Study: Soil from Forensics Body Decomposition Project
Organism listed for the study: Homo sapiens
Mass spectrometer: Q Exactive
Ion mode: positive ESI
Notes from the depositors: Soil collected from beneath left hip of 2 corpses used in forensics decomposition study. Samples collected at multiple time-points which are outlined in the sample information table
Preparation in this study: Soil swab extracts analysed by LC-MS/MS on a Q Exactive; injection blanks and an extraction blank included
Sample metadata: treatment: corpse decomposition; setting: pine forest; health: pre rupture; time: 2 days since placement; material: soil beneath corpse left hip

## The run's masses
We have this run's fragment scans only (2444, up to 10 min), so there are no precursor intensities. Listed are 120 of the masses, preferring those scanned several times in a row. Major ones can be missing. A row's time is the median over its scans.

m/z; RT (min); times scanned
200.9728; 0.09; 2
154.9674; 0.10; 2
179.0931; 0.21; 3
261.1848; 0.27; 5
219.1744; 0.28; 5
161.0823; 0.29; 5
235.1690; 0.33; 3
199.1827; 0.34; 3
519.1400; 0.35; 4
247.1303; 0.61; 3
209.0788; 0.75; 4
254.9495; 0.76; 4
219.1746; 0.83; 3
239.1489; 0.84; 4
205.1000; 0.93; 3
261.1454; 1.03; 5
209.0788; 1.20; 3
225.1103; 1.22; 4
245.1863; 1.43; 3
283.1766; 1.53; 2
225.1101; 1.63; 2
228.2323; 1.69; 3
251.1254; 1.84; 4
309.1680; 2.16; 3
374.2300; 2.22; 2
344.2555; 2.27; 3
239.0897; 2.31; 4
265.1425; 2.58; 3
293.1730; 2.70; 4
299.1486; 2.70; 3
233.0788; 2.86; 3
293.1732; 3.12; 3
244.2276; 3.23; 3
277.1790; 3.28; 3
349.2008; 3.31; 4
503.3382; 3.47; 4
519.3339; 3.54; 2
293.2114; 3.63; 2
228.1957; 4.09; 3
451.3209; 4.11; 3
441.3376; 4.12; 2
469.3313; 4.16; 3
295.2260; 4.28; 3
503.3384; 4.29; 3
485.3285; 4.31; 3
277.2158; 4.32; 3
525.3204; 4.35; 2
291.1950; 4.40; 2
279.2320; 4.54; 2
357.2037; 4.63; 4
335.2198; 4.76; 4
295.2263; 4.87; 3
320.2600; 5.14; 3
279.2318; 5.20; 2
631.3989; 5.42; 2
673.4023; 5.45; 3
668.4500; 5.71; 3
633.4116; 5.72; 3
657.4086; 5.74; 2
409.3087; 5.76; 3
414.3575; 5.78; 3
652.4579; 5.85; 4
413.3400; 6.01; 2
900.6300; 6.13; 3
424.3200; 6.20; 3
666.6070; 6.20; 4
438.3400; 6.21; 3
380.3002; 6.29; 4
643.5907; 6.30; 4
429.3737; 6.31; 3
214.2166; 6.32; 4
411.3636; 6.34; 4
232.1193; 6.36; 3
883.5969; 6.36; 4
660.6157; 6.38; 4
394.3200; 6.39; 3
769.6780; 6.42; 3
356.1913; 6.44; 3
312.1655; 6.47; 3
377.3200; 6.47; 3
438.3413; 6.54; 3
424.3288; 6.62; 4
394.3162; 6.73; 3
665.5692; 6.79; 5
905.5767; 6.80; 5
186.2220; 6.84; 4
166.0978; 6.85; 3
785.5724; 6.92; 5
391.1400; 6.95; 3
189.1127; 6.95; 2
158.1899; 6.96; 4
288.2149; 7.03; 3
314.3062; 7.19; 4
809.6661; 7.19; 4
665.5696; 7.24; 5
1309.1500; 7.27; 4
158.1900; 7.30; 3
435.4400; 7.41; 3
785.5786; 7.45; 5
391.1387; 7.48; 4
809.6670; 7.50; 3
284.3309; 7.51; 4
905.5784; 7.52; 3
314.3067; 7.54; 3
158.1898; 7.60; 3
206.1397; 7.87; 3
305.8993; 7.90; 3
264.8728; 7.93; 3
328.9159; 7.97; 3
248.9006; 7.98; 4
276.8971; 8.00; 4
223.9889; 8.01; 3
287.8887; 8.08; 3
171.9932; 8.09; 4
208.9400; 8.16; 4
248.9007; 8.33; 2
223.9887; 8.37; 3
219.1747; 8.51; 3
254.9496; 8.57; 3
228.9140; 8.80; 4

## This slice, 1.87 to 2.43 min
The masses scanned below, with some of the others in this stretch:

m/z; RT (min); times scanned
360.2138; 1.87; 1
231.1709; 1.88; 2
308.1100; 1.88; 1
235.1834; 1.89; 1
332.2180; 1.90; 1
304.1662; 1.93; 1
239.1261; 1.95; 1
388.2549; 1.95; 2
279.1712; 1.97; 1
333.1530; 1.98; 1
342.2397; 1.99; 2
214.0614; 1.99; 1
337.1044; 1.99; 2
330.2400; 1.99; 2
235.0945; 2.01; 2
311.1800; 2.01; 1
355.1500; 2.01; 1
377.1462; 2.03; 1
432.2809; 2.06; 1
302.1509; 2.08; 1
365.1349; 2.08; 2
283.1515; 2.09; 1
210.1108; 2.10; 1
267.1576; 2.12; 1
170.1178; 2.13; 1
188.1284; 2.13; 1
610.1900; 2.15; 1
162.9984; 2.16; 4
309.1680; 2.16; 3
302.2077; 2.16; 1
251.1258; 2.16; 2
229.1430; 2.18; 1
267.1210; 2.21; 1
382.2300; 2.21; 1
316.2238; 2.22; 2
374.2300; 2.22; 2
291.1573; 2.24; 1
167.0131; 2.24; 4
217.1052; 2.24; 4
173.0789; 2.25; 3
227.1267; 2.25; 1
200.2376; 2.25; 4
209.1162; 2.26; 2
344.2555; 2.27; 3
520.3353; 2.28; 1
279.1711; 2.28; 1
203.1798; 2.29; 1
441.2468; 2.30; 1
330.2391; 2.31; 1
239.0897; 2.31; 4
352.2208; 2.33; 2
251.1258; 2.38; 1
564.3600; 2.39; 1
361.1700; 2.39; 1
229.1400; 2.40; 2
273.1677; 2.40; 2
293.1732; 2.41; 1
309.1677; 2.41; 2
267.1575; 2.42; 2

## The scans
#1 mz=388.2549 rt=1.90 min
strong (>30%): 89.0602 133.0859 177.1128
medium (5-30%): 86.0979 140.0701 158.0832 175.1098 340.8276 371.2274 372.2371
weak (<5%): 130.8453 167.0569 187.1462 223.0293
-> Likely Octaethylene glycol, OCCOCCOCCOCCOCCOCCOCCOCCO (C16H34O9, [M+NH4]+). Class: Organooxygen compounds.
Annotated peaks:
89.0602 = C4H9O2+ (piece *CCOCCO)
133.0859 = C6H13O3+ (piece *CCOCCOCCO)
177.1128 = C8H17O4+ (piece *CCOCCOCCOCCO)
371.2274 = C16H35O9+
Ranked candidates for C16H34O9 [M+NH4]+:
Octaethylene glycol, OCCOCCOCCOCCOCCOCCOCCOCCO, p=0.88
other, p=0.12

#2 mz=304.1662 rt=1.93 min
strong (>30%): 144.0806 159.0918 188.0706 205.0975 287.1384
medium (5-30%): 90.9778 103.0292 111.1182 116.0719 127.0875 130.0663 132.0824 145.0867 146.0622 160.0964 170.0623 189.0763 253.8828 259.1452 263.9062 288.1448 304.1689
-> [M+H]+ of C16H21N3O3; probably Val-trp, CC(C)C(N)C(=O)NC(Cc1c[nH]c2ccccc12)C(=O)O or a near isomer. Class: Carboxylic acids and derivatives.
Annotated peaks:
127.0875 = C6H11N2O+
130.0663 = C9H8N+
144.0806 = C10H10N+
159.0918 = C10H11N2+
188.0706 = C11H10NO2+
205.0975 = C11H13N2O2+
259.1452 = C15H19N2O2+
287.1384 = C16H19N2O3+
304.1689 = precursor
Ranked candidates for C16H21N3O3 [M+H]+:
Val-trp, CC(C)C(N)C(=O)NC(Cc1c[nH]c2ccccc12)C(=O)O, p=0.24
tryptophylvaline, CC(C)C(NC(=O)C(N)Cc1c[nH]c2ccccc12)C(=O)O, p=0.09
other, p=0.67

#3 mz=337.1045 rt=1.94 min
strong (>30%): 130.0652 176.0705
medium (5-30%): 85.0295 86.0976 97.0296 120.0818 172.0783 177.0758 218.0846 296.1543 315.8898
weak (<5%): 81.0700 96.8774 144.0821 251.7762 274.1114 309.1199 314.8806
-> Fragments with one fitting formula: 130.0652 C9H8N+, 120.0818 C8H10N+, 97.0296 C5H5O2+, 86.0976 C5H12N+, 85.0295 C4H5O2+. Candidate ion formulas, none certain: C12H21N2O7S+ 0.10.

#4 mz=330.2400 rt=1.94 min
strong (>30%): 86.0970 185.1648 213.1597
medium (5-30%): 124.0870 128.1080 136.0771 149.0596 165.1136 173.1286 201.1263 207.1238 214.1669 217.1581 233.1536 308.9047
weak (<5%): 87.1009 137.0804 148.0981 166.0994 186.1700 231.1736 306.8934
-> Likely formula C16H31N3O4 ([M+H]+, ion C16H32N3O4+). Class: Polypeptides.
Annotated peaks:
86.0970 = C5H12N+
124.0870 = C6H10N3+
128.1080 = C7H14NO+
149.0596 = C9H9O2+
173.1286 = C8H17N2O2+
185.1648 = C10H21N2O+
213.1597 = C11H21N2O2+
217.1581 = C15H21O+
233.1536 = C15H21O2+
Ranked candidates for C16H31N3O4 [M+H]+:
Ile-Val-Val, CCC(C)C(N)C(=O)NC(C(=O)NC(C(=O)O)C(C)C)C(C)C, p=0.23
Leu-Val-Val, CC(C)CC(N)C(=O)NC(C(=O)NC(C(=O)O)C(C)C)C(C)C, p=0.12
other, p=0.65

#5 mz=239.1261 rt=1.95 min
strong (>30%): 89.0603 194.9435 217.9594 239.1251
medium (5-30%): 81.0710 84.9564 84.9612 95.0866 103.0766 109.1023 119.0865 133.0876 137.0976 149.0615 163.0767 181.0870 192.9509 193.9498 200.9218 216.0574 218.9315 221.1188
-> Ion formula probably C11H20NaO4+. This spectrum alone may not be enough to confirm it. Much of the strong signal is not assigned to this ion.

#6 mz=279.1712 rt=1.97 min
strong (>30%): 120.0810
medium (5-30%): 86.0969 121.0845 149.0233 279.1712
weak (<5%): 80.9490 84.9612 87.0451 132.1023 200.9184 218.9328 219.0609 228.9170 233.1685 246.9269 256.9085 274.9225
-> Level 2: H-Phe-Leu-OH | C15H22N2O3 | [M+H]+ | CC(C)CC(NC(=O)C(N)Cc1ccccc1)C(=O)O Alternative with the same formula: Phenylalanylisoleucine (CCC(C)C(NC(=O)C(N)Cc1ccccc1)C(=O)O). Class: Organic acids and derivatives / Carboxylic acids and derivatives.
Annotated peaks:
86.0969 = C5H12N+
120.0810 = C8H10N+
132.1023 = C6H14NO2+
279.1712 = precursor

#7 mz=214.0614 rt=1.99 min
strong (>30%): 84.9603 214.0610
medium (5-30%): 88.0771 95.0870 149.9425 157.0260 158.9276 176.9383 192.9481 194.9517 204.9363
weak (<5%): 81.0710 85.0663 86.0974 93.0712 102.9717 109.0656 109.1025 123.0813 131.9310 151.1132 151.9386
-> Fragments with one fitting formula: 109.0656 C7H9O+.

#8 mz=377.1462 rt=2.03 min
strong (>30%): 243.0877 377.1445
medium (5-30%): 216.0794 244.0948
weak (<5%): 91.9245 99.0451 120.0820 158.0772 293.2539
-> [M+H]+ of C17H20N4O6: Riboflavin, Cc1cc2nc3c(=O)[nH]c(=O)nc-3n(CC(O)C(O)C(O)CO)c2cc1C. Class: Pteridines and derivatives.
Annotated peaks:
99.0451 = C5H7O2+
377.1445 = precursor
Ranked candidates for C17H20N4O6 [M+H]+:
Riboflavin, Cc1cc2nc3c(=O)[nH]c(=O)nc-3n(CC(O)C(O)C(O)CO)c2cc1C, p=0.92
other, p=0.08

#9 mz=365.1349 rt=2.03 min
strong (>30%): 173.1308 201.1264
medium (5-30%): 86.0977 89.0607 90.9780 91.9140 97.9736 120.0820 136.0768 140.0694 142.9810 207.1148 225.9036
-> Fragments with one fitting formula: 136.0768 C8H10NO+, 120.0820 C8H10N+, 89.0607 C4H9O2+.

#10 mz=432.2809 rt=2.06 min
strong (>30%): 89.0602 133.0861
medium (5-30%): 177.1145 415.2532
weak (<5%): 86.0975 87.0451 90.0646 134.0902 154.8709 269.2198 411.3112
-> Likely Nonaethylene glycol, OCCOCCOCCOCCOCCOCCOCCOCCOCCO (C18H38O10, [M+NH4]+). Class: Organooxygen compounds.
Annotated peaks:
89.0602 = C4H9O2+ (piece *CCOCCO)
133.0861 = C6H13O3+ (piece *CCOCCOCCO)
177.1145 = C11H15NO+•
415.2532 = C18H39O10+
Ranked candidates for C18H38O10 [M+NH4]+:
Nonaethylene glycol, OCCOCCOCCOCCOCCOCCOCCOCCOCCO, p=0.87
other, p=0.13

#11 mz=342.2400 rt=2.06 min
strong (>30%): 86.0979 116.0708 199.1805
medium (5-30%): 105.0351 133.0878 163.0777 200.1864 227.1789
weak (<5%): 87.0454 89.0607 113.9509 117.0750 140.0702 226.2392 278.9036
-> Ion formula probably C17H32N3O4+. This scan alone may not settle the call.

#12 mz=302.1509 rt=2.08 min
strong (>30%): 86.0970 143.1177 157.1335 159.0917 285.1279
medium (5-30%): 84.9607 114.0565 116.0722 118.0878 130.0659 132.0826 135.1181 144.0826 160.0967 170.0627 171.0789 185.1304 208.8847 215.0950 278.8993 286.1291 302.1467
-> Ion formula C16H20N3O3+; adduct and structure open. This scan alone may not settle the call.

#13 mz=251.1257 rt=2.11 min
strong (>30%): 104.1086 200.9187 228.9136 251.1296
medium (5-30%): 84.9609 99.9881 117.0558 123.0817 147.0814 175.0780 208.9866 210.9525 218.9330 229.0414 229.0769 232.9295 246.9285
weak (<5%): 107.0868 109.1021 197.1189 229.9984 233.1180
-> Fragments with one fitting formula: 117.0558 C5H9O3+, 109.1021 C8H13+.

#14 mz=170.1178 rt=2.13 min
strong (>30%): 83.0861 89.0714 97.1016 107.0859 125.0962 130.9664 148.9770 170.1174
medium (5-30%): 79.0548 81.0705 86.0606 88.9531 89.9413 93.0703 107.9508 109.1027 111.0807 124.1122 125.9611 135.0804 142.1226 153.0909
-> Ion formula C9H16NO2+; adduct and structure open.
Annotated peaks:
79.0548 = C6H7+
81.0705 = C6H9+
83.0861 = C6H11+
86.0606 = C4H8NO+
93.0703 = C7H9+
97.1016 = C7H13+
107.0859 = C8H11+
111.0807 = C7H11O+
124.1122 = C8H14N+
125.0962 = C8H13O+
135.0804 = C9H11O+
142.1226 = C8H16NO+
153.0909 = C9H13O2+
170.1174 = precursor

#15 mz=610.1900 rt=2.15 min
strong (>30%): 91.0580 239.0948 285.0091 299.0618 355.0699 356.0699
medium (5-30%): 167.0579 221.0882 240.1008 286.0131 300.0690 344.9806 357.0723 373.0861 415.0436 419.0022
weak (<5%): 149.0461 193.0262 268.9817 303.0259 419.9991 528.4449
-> Reads as siloxane background ion.

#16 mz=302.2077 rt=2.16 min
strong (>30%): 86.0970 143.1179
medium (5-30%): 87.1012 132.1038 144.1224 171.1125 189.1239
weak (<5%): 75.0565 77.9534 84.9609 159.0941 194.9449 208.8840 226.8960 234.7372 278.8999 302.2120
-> Likely formula C14H27N3O4 ([M+H]+, ion C14H28N3O4+).
Annotated peaks:
86.0970 = C5H12N+
143.1179 = C7H15N2O+
171.1125 = C8H15N2O2+
189.1239 = C8H17N2O3+
Ranked candidates for C14H27N3O4 [M+H]+:
Gly-Ile-Ile, CCC(C)C(NC(=O)C(NC(=O)CN)C(C)CC)C(=O)O, p=0.17
Gly-Leu-Ile, CCC(C)C(NC(=O)C(CC(C)C)NC(=O)CN)C(=O)O, p=0.05
Gly-Ile-Leu, CCC(C)C(NC(=O)CN)C(=O)NC(CC(C)C)C(=O)O, p=0.04
other, p=0.74

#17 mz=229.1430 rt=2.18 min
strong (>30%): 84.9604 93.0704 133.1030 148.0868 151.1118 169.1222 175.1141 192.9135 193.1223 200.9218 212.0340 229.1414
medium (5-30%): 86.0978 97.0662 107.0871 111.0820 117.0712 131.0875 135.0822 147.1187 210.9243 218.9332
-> Neutral losses: 2 H2O to 193.1223, C2H4O2 to 169.1222. Fragments with one fitting formula: 148.0868 C8H10N3+, 93.0704 C7H9+.

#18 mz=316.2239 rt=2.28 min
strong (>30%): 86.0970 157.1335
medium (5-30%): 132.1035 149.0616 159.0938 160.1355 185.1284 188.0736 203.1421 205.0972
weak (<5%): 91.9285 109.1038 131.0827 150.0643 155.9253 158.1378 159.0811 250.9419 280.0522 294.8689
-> Likely formula C15H29N3O4 ([M+H]+, ion C15H30N3O4+). This scan alone may not settle the call.
Annotated peaks:
86.0970 = C5H12N+
157.1335 = C8H17N2O+
185.1284 = C9H17N2O2+
Ranked candidates for C15H29N3O4 [M+H]+:
Ala-Ile-Ile, CCC(C)C(NC(=O)C(NC(=O)C(C)N)C(C)CC)C(=O)O, p=0.06
Ala-Ile-Leu, CCC(C)C(NC(=O)C(C)N)C(=O)NC(CC(C)C)C(=O)O, p=0.05
Ala-Leu-Ile, CCC(C)C(NC(=O)C(CC(C)C)NC(=O)C(C)N)C(=O)O, p=0.04
Ala-Leu-Leu, CC(C)CC(NC(=O)C(CC(C)C)NC(=O)C(C)N)C(=O)O, p=0.03
other, p=0.82

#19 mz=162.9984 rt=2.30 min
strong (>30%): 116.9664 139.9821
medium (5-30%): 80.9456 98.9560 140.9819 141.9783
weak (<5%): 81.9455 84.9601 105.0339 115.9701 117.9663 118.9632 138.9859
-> Reads as inorganic or metal-containing ion.

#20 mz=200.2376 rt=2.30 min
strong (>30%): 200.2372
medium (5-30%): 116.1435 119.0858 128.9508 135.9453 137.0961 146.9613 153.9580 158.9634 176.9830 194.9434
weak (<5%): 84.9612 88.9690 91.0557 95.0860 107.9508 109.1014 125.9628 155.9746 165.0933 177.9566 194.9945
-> Reads as inorganic or metal-containing ion.

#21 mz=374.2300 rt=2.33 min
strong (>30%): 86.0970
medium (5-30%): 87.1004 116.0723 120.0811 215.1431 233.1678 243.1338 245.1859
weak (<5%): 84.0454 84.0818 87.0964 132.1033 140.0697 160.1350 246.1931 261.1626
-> Tentatively CC(C)CC(NC(=O)C(CC(C)C)NC(=O)CCC(N)C(=O)O)C(=O)O or a related isomer (C17H31N3O6, [M+H]+). Class: Carboxylic acids and derivatives.
Annotated peaks:
86.0970 = C5H12N+
120.0811 = C8H10N+
215.1431 = C15H19O+
243.1338 = C11H19N2O4+
245.1859 = C12H25N2O3+
Ranked candidates for C17H31N3O6 [M+H]+:
CC(C)CC(NC(=O)C(CC(C)C)NC(=O)CCC(N)C(=O)O)C(=O)O, p=0.41
CCCCC(NC(=O)C(CC(C)C)NC(=O)CCC(N)C(=O)O)C(=O)O, p=0.04
other, p=0.55

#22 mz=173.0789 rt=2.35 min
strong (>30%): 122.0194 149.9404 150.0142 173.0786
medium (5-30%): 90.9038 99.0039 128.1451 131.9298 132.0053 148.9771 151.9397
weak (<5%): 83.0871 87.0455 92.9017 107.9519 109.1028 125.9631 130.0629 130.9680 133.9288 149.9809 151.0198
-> Ion formula probably C6H14NaO4+. This spectrum alone may not be enough to confirm it. Much of the strong signal is not assigned to this ion.

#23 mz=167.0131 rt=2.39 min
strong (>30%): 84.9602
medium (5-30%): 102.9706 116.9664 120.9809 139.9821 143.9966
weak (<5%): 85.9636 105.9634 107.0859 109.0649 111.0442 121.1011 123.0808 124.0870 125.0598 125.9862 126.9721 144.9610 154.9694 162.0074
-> Reads as inorganic or metal-containing ion.

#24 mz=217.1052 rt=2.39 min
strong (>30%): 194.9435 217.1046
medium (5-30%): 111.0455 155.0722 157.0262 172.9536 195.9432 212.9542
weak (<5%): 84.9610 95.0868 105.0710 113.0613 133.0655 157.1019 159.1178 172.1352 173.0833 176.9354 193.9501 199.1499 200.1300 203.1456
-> Reads as inorganic or metal-containing ion.

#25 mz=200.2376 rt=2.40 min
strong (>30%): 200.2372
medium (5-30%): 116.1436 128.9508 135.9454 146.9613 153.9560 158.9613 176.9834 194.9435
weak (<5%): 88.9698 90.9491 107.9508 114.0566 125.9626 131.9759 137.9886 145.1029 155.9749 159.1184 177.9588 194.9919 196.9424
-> Reads as inorganic or metal-containing ion.

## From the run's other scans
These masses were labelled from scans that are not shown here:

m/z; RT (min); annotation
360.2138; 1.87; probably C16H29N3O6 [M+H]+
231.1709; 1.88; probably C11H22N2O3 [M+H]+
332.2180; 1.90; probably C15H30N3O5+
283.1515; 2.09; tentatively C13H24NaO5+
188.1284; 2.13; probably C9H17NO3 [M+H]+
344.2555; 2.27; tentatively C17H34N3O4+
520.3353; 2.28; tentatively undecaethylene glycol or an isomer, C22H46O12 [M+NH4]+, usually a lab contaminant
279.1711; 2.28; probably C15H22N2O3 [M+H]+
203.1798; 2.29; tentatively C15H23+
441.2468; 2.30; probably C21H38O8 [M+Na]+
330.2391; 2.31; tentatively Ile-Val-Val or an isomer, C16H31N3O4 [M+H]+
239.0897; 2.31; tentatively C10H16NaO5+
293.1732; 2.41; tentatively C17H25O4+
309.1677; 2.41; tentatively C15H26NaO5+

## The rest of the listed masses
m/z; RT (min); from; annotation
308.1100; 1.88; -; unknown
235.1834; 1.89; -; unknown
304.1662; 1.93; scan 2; likely Val-trp or an isomer, C16H21N3O3 [M+H]+
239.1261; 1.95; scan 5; tentatively C11H20NaO4+ (the spectrum may be mixed)
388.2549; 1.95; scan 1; likely Octaethylene glycol, C16H34O9 [M+NH4]+, usually a lab contaminant
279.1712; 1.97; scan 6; putatively H-Phe-Leu-OH or an isomer, C15H22N2O3 [M+H]+
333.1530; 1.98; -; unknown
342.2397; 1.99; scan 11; tentatively C17H32N3O4+
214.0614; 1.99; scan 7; unknown
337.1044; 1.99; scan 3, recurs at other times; unknown (perhaps background, or a peak's tail)
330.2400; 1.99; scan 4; probably C16H31N3O4 [M+H]+
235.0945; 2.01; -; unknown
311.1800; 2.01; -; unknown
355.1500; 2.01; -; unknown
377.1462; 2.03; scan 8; Riboflavin, C17H20N4O6 [M+H]+
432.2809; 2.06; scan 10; likely Nonaethylene glycol, C18H38O10 [M+NH4]+, usually a lab contaminant
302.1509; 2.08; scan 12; probably C16H20N3O3+
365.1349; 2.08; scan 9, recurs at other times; unknown (perhaps background, or a peak's tail)
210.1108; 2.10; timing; probably [M+Na]+ of the molecule that gives 188.1284 (C9H17NO3)
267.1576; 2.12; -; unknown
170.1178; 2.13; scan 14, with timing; probably [M+H-H2O]+ of the molecule that gives 188.1284 (C9H17NO3)
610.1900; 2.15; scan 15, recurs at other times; probably a siloxane background ion (perhaps background, or a peak's tail)
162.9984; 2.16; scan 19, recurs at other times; probably an inorganic or metal-containing ion (perhaps background, or a peak's tail)
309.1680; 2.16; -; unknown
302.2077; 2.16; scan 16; probably C14H27N3O4 [M+H]+
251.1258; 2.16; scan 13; unknown
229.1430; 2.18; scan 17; unknown
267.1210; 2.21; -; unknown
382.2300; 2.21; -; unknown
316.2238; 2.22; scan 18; probably C15H29N3O4 [M+H]+
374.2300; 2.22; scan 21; tentatively CC(C)CC(NC(=O)C(CC(C)C)NC(=O)CCC(N)C(=O)O)C(=O)O or an isomer, C17H31N3O6 [M+H]+
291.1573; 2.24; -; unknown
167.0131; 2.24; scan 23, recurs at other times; probably an inorganic or metal-containing ion (perhaps background, or a peak's tail)
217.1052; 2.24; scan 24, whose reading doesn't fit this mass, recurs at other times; unknown (perhaps background, or a peak's tail)
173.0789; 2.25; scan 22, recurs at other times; tentatively C6H14NaO4+ (the spectrum may be mixed) (perhaps background, or a peak's tail)
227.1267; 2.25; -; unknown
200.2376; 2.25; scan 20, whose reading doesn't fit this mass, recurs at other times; unknown (perhaps background, or a peak's tail)
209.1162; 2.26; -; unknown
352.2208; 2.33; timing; probably [M+Na]+ of the molecule that gives 330.2391 (tentatively Ile-Val-Val or an isomer)
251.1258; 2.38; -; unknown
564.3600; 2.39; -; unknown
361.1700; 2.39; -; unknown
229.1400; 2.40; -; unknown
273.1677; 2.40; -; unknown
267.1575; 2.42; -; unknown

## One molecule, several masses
- At 2.13 min, 3 masses probably come from one molecule, C9H17NO3: 188.1284 [M+H]+, 210.1108 [M+Na]+ and 170.1178 [M+H-H2O]+.
- At 2.31 min, 2 masses probably come from one molecule, tentatively Ile-Val-Val or an isomer (C16H31N3O4): 330.2391 [M+H]+ and 352.2208 [M+Na]+.